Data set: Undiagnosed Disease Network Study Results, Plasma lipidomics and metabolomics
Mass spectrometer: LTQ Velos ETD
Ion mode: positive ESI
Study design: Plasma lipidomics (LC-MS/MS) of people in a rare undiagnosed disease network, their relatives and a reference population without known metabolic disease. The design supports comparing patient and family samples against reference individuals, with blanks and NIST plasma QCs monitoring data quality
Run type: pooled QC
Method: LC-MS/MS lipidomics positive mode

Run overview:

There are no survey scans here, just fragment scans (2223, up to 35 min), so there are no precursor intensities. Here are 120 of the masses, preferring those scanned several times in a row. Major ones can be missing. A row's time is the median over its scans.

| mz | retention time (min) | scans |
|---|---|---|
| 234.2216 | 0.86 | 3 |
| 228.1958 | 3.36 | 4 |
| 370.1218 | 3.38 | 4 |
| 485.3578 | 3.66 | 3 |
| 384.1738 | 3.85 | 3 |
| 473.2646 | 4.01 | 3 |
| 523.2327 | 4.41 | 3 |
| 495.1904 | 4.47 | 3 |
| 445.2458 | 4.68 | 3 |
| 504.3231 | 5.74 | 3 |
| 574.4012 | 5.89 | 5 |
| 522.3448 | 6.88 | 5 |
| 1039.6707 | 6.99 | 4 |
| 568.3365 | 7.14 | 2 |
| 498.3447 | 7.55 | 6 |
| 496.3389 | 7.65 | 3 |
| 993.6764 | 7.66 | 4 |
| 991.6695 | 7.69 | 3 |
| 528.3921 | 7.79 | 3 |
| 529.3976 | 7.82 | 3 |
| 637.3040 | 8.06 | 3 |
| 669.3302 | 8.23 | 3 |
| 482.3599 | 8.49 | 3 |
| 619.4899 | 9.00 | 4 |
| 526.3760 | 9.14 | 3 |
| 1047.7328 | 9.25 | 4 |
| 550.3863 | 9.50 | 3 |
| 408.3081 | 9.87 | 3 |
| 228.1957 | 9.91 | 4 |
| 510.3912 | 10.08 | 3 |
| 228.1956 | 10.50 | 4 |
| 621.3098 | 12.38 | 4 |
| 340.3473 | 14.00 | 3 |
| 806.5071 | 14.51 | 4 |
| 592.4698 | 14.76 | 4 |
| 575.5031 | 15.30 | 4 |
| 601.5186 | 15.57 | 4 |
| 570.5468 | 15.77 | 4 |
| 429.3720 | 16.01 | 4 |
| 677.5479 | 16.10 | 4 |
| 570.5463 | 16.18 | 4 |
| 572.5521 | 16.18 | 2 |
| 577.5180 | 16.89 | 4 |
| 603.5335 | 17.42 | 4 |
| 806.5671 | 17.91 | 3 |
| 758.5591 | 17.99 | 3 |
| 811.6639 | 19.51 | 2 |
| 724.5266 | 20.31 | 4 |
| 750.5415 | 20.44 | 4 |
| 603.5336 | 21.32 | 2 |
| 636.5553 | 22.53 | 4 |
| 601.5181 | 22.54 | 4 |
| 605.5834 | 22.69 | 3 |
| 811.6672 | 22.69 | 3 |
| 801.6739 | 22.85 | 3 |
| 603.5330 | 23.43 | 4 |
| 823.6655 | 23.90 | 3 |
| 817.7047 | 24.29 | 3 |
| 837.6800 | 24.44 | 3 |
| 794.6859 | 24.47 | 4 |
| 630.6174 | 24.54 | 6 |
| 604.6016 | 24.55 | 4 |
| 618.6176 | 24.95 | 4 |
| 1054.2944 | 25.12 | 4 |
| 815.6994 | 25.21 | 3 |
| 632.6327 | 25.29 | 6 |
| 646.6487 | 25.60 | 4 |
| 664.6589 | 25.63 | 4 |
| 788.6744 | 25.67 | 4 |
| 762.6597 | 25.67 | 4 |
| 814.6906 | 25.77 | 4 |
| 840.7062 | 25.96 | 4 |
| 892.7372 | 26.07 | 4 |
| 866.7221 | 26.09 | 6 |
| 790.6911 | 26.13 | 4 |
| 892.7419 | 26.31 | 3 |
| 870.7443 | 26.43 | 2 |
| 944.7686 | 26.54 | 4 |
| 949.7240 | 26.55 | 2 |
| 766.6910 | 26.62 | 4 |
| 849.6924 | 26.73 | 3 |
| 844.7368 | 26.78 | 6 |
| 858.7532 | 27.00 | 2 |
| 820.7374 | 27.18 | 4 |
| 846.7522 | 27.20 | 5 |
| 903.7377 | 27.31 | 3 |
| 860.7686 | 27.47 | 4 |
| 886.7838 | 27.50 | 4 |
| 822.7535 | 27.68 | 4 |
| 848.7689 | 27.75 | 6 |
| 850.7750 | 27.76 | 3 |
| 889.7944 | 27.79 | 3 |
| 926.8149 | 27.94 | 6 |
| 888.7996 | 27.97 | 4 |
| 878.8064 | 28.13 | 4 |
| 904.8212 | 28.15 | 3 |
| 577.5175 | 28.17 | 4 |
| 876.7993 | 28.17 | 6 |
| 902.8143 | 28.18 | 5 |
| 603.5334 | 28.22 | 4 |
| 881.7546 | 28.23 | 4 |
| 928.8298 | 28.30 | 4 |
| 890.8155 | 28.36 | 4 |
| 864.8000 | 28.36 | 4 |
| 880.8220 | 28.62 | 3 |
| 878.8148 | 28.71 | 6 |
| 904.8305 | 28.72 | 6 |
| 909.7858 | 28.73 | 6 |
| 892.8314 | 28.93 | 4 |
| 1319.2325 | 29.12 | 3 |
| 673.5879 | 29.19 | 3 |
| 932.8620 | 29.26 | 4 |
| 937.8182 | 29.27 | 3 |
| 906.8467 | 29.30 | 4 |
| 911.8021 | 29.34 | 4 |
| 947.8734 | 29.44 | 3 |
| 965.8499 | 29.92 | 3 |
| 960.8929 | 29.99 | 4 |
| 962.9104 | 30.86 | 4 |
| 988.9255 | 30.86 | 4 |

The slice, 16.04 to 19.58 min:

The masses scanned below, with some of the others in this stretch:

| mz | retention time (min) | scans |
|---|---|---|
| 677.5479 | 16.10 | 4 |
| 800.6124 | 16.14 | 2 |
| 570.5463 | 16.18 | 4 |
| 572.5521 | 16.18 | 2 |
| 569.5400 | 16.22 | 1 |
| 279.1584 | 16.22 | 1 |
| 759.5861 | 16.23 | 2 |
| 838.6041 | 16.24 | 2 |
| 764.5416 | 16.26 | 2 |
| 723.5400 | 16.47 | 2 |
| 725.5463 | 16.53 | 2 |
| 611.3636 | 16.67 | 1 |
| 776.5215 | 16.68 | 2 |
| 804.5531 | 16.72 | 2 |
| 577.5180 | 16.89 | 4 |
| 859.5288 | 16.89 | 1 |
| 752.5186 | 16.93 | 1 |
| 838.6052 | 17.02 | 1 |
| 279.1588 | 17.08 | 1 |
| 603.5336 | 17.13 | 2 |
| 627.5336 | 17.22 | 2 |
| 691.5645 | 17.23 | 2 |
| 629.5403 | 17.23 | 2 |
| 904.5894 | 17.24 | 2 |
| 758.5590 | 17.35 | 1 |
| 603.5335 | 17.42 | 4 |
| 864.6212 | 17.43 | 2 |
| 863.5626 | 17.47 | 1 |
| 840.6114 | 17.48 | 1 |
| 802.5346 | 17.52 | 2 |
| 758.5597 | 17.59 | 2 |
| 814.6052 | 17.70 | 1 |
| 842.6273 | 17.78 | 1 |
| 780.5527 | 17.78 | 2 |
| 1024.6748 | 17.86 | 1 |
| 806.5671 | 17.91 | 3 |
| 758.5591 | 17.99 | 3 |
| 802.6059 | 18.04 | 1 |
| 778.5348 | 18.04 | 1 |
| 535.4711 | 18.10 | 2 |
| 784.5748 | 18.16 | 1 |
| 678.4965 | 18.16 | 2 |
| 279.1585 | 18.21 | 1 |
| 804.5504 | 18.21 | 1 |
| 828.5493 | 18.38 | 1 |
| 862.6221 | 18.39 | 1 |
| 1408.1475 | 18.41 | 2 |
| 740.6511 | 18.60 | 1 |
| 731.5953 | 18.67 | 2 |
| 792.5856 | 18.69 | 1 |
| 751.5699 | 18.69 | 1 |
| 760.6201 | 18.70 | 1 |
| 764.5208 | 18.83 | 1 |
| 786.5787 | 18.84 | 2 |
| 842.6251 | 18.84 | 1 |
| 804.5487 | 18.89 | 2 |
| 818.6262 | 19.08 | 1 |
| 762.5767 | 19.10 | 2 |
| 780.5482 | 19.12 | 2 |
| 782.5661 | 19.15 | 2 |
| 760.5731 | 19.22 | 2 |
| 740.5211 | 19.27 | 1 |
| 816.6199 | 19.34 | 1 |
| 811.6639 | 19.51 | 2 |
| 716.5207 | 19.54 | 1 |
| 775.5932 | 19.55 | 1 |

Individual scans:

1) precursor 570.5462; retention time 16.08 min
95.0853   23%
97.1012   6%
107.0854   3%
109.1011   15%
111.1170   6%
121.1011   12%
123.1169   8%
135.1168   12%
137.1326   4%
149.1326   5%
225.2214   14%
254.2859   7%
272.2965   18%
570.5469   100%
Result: Fragments with one fitting formula: 149.1326 C11H17+, 137.1326 C10H17+, 135.1168 C10H15+, 123.1169 C9H15+, 121.1011 C9H13+, 111.1170 C8H15+, 109.1011 C8H13+, 107.0854 C8H11+, 97.1012 C7H13+, 95.0853 C7H11+. Formula: undetermined. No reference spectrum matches.

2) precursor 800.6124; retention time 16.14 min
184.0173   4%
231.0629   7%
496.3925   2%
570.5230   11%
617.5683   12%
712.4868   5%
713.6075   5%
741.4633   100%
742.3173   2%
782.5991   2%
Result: Tentative composition C45H87NO8P+. This scan alone may not settle the call. Some main peaks are unassigned, so the spectrum may be mixed.

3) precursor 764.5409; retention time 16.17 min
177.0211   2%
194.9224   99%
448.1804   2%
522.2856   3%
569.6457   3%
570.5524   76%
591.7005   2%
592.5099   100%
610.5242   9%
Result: Tentative composition C40H79NO10P+. This scan alone may not settle the call.

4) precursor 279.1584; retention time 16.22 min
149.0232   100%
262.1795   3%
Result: Likely formula C16H22O4 ([M+H]+, ion C16H23O4+).
Annotated peaks:
149.0232 = C8H5O3+

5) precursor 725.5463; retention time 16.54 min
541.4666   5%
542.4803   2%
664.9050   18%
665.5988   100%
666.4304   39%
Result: Tentative composition C39H77N2NaO6P+. The selected precursor is its M+2 isotope peak.

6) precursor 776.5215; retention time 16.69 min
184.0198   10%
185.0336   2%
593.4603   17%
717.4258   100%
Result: Ion formula C42H76NNaO8P+; adduct and structure open. This scan alone may not settle the call. Some main peaks are unassigned, so the spectrum may be mixed.

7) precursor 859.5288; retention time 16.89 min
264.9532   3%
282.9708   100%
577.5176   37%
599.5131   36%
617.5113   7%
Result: Tentative composition C43H81NaO13P+. This scan alone may not settle the call.

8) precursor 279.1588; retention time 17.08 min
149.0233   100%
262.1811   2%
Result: Likely formula C16H22O4 ([M+H]+, ion C16H23O4+). Likely class: Benzene and substituted derivatives.
Chance of each structure for C16H22O4 [M+H]+:
Diisobutyl phthalate, CC(C)COC(=O)c1ccccc1C(=O)OCC(C)C: 29%
Dibutyl phthalate, CCCCOC(=O)c1ccccc1C(=O)OCCCC: 9%
Octyl hydrogen phthalate, CCCCCCCCOC(=O)c1ccccc1C(=O)O: 7%
not listed: 55%
Annotated peaks:
149.0233 = C8H5O3+

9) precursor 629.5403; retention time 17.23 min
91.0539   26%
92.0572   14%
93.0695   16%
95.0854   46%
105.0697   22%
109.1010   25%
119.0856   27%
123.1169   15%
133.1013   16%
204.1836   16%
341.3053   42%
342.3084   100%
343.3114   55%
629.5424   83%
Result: Tentative composition C41H71O4+. The selected precursor is its M+2 isotope peak.

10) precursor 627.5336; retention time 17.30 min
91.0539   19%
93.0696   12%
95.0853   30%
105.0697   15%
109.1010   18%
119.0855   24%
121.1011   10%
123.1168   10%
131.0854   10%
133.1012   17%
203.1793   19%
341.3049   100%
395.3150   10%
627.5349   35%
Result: Tentative composition C41H71O4+.
Annotated peaks:
91.0539 = C7H7+
93.0696 = C7H9+
95.0853 = C7H11+
105.0697 = C8H9+
109.1010 = C8H13+
119.0855 = C9H11+
121.1011 = C9H13+
123.1168 = C9H15+
131.0854 = C10H11+
133.1012 = C10H13+
203.1793 = C15H23+
341.3049 = C21H41O3+
395.3150 = C24H43O4+
627.5349 = precursor

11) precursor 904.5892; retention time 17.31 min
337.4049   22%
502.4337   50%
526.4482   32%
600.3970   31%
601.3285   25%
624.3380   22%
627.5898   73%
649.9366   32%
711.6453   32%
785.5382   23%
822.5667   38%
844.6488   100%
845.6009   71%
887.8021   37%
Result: Tentative composition C47H87NO13P+.

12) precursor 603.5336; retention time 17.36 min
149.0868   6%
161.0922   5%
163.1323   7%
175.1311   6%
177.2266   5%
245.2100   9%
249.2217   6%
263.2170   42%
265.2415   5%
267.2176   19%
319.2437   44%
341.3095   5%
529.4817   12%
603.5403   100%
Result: Fragments with one fitting formula: 163.1323 C8H19O3+, 161.0922 C6H13N2O3+. Formula: undetermined. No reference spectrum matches.

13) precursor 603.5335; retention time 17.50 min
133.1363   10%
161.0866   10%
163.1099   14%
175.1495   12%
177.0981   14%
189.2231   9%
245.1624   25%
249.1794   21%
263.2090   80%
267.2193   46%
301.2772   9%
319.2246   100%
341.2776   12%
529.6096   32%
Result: Ion formula C39H71O4+; adduct and structure open. This scan alone may not settle the call.

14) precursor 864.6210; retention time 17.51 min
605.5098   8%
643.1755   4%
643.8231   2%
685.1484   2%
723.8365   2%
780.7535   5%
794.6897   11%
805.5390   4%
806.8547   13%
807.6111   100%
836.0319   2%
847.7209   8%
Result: Tentative composition C46H90NO11S+. This scan alone may not settle the call. Some main peaks are unassigned, so the spectrum may be mixed.

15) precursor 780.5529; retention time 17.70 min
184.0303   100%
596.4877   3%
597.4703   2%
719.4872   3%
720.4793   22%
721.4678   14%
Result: Probably PC 36:5, C44H78NO8P, as [M+H]+.

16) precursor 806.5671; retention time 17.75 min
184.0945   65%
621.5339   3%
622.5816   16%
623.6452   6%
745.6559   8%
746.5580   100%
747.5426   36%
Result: Tentative composition C46H81NO8P+. This scan alone may not settle the call.

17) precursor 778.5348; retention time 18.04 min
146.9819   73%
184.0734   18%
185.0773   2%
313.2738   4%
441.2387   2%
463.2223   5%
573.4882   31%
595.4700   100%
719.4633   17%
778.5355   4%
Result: Tentative composition C42H78NNaO8P+.
Annotated peaks:
146.9819 = C2H5NaO4P+
313.2738 = C19H37O3+
463.2223 = C23H37NaO6P+
573.4882 = C37H65O4+
719.4633 = C39H69NaO8P+ loss of C3H9N
778.5355 = precursor

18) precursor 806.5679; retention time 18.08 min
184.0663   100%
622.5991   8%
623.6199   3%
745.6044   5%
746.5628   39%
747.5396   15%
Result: Ion formula C46H81NO8P+; adduct and structure open. This scan alone may not settle the call.

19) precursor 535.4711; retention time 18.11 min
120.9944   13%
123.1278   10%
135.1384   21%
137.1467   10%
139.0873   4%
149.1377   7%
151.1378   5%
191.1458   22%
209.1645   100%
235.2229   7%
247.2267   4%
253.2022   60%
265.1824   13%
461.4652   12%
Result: Ion formula C34H63O4+; adduct and structure open. This scan alone may not settle the call. Some main peaks are unassigned, so the spectrum may be mixed.

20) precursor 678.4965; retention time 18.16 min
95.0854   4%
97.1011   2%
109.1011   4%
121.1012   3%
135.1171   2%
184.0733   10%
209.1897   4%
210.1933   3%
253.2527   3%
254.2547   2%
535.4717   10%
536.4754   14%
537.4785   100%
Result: Tentative composition C36H71NO8P+. The selected precursor is its M+2 isotope peak.

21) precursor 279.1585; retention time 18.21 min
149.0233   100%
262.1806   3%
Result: Likely formula C16H22O4 ([M+H]+, ion C16H23O4+).
Chance of each structure for C16H22O4 [M+H]+:
Diisobutyl phthalate, CC(C)COC(=O)c1ccccc1C(=O)OCC(C)C: 29%
Dibutyl phthalate, CCCCOC(=O)c1ccccc1C(=O)OCCCC: 7%
Octyl hydrogen phthalate, CCCCCCCCOC(=O)c1ccccc1C(=O)O: 5%
not listed: 59%
Annotated peaks:
149.0233 = C8H5O3+

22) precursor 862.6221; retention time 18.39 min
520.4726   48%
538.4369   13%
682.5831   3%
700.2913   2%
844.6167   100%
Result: Probably Hex2Cer 34:1;O2, C46H87NO13, as [M+H]+. This scan alone may not settle the call.
Annotated peaks:
520.4726 = C33H62NO3+
844.6167 = C46H86NO12+ loss of H2O

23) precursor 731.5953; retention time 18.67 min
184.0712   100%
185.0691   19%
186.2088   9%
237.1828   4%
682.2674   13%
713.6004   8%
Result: Tentative composition C41H82N2O6P+. The selected precursor is its M+2 isotope peak.

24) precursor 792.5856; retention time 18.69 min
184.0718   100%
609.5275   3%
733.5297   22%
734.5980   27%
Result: Tentative composition C46H83NO7P+. This scan alone may not settle the call.

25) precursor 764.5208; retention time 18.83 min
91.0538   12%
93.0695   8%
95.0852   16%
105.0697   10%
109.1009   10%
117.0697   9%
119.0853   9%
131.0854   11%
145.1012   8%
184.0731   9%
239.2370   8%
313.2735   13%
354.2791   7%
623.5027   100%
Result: Ion formula C43H75NO8P+; adduct and structure open.
Annotated peaks:
91.0538 = C7H7+
93.0695 = C7H9+
95.0852 = C7H11+
105.0697 = C8H9+
109.1009 = C8H13+
117.0697 = C9H9+
119.0853 = C9H11+
131.0854 = C10H11+
145.1012 = C11H13+
184.0731 = C5H15NO4P+
239.2370 = C16H31O+
313.2735 = C19H37O3+
354.2791 = C24H36NO+
623.5027 = C41H67O4+

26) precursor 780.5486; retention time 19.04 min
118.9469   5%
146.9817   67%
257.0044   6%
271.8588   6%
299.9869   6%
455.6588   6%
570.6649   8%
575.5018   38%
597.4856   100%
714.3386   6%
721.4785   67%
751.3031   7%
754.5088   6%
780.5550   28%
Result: Likely formula C42H80NO8P ([M+Na]+, ion C42H80NNaO8P+).
Annotated peaks:
146.9817 = C2H5NaO4P+
721.4785 = C39H71NaO8P+ loss of C3H9N
780.5550 = precursor

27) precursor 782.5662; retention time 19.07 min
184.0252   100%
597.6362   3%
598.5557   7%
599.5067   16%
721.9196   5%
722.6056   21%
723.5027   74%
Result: Probably PC 34:1, C42H82NO8P, as [M+Na]+.

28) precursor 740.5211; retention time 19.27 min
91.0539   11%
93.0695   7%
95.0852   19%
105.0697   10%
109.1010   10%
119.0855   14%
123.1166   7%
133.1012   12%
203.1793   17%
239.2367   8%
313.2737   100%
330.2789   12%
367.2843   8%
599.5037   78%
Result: Ion formula C41H75NO8P+; adduct and structure open.
Annotated peaks:
91.0539 = C7H7+
93.0695 = C7H9+
95.0852 = C7H11+
105.0697 = C8H9+
109.1010 = C8H13+
119.0855 = C9H11+
123.1166 = C9H15+
133.1012 = C10H13+
203.1793 = C15H23+
239.2367 = C16H31O+
313.2737 = C19H37O3+
330.2789 = C22H36NO+
367.2843 = C22H39O4+
599.5037 = C39H67O4+

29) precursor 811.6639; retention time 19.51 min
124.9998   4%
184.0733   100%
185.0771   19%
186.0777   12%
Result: A weak lead: SM 42:3;O2, C47H91N2O6P, [M+H]+.
Annotated peaks:
184.0733 = C5H15NO4P+

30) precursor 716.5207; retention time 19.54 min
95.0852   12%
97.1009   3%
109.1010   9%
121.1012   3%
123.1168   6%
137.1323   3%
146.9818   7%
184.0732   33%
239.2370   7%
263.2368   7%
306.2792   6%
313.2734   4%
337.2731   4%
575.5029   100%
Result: Ion formula C39H75NO8P+; adduct and structure open.
Annotated peaks:
95.0852 = C7H11+
109.1010 = C8H13+
123.1168 = C9H15+
184.0732 = C5H15NO4P+
239.2370 = C16H31O+
263.2368 = C18H31O+
306.2792 = C20H36NO+
575.5029 = C37H67O4+

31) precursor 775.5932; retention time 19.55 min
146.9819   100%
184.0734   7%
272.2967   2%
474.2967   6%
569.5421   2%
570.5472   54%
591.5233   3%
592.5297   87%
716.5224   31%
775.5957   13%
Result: Tentative composition C42H84N2O8P+. This scan alone may not settle the call.
Annotated peaks:
184.0734 = C5H15NO4P+
474.2967 = C24H45NO6P+
570.5472 = C35H72NO4+
592.5297 = C37H70NO4+
716.5224 = C39H75NO8P+ loss of C3H9N
775.5957 = precursor

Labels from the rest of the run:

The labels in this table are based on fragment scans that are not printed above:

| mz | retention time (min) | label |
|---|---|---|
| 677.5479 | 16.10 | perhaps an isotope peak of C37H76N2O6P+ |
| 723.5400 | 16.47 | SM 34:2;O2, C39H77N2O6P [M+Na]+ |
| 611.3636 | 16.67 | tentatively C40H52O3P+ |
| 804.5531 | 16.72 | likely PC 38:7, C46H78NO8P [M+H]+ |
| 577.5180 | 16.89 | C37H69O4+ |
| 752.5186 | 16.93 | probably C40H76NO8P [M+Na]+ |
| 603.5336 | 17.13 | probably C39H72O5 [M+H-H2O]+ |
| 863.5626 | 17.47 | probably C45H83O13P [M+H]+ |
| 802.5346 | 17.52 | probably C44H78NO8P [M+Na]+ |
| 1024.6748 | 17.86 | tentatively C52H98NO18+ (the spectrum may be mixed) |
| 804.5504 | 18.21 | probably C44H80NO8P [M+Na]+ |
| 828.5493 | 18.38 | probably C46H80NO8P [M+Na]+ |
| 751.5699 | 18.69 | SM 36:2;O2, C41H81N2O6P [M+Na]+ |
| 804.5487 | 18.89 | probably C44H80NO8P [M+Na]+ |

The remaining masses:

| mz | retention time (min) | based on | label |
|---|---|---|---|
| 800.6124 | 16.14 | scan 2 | tentatively C45H87NO8P+ (the spectrum may be mixed) |
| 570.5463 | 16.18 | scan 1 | unknown |
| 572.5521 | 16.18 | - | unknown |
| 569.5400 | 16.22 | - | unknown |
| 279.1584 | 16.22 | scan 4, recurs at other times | probably C16H22O4 [M+H]+ (perhaps background, or a peak's tail) |
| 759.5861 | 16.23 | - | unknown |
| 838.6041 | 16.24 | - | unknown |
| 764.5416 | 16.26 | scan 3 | tentatively C40H79NO10P+ |
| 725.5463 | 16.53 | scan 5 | perhaps an isotope peak of C39H77N2NaO6P+ |
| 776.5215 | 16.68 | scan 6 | probably C42H76NNaO8P+ (the spectrum may be mixed) |
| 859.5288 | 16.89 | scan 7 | tentatively C43H81NaO13P+ |
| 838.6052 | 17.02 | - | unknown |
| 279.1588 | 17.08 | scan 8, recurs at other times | probably C16H22O4 [M+H]+ (perhaps background, or a peak's tail) |
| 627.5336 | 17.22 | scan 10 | tentatively C41H71O4+ |
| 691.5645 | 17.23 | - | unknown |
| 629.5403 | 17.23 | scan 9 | perhaps an isotope peak of C41H71O4+ |
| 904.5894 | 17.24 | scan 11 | tentatively C47H87NO13P+ |
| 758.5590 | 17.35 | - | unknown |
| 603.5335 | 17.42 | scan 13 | probably C39H71O4+ |
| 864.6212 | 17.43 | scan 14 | tentatively C46H90NO11S+ (the spectrum may be mixed) |
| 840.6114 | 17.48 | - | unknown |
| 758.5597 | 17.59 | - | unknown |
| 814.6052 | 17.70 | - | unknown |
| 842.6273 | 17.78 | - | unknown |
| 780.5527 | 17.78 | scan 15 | likely PC 36:5, C44H78NO8P [M+H]+ |
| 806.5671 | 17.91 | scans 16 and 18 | tentatively C46H81NO8P+ |
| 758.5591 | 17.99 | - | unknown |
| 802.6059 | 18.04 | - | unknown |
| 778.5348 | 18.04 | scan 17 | tentatively C42H78NNaO8P+ |
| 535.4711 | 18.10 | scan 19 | probably C34H63O4+ (the spectrum may be mixed) |
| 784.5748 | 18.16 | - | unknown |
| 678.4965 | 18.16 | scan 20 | perhaps an isotope peak of C36H71NO8P+ |
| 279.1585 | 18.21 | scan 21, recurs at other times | probably C16H22O4 [M+H]+ (perhaps background, or a peak's tail) |
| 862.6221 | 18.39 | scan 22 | likely Hex2Cer 34:1;O2, C46H87NO13 [M+H]+ |
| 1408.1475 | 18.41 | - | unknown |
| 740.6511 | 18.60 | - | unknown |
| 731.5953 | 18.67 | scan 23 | perhaps an isotope peak of C41H82N2O6P+ |
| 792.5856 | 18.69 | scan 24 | tentatively C46H83NO7P+ |
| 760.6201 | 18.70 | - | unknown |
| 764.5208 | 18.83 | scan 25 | C43H75NO8P+ |
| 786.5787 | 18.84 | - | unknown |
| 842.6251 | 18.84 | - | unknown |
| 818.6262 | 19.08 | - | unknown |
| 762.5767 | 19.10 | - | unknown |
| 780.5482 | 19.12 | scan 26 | probably C42H80NO8P [M+Na]+ |
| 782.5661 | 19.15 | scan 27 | likely PC 34:1, C42H82NO8P [M+Na]+ |
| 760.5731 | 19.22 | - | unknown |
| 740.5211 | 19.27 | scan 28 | C41H75NO8P+ |
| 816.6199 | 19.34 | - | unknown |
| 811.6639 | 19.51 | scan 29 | tentatively SM 42:3;O2, C47H91N2O6P [M+H]+ |
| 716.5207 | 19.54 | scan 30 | C39H75NO8P+ |
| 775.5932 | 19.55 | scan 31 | tentatively C42H84N2O8P+ |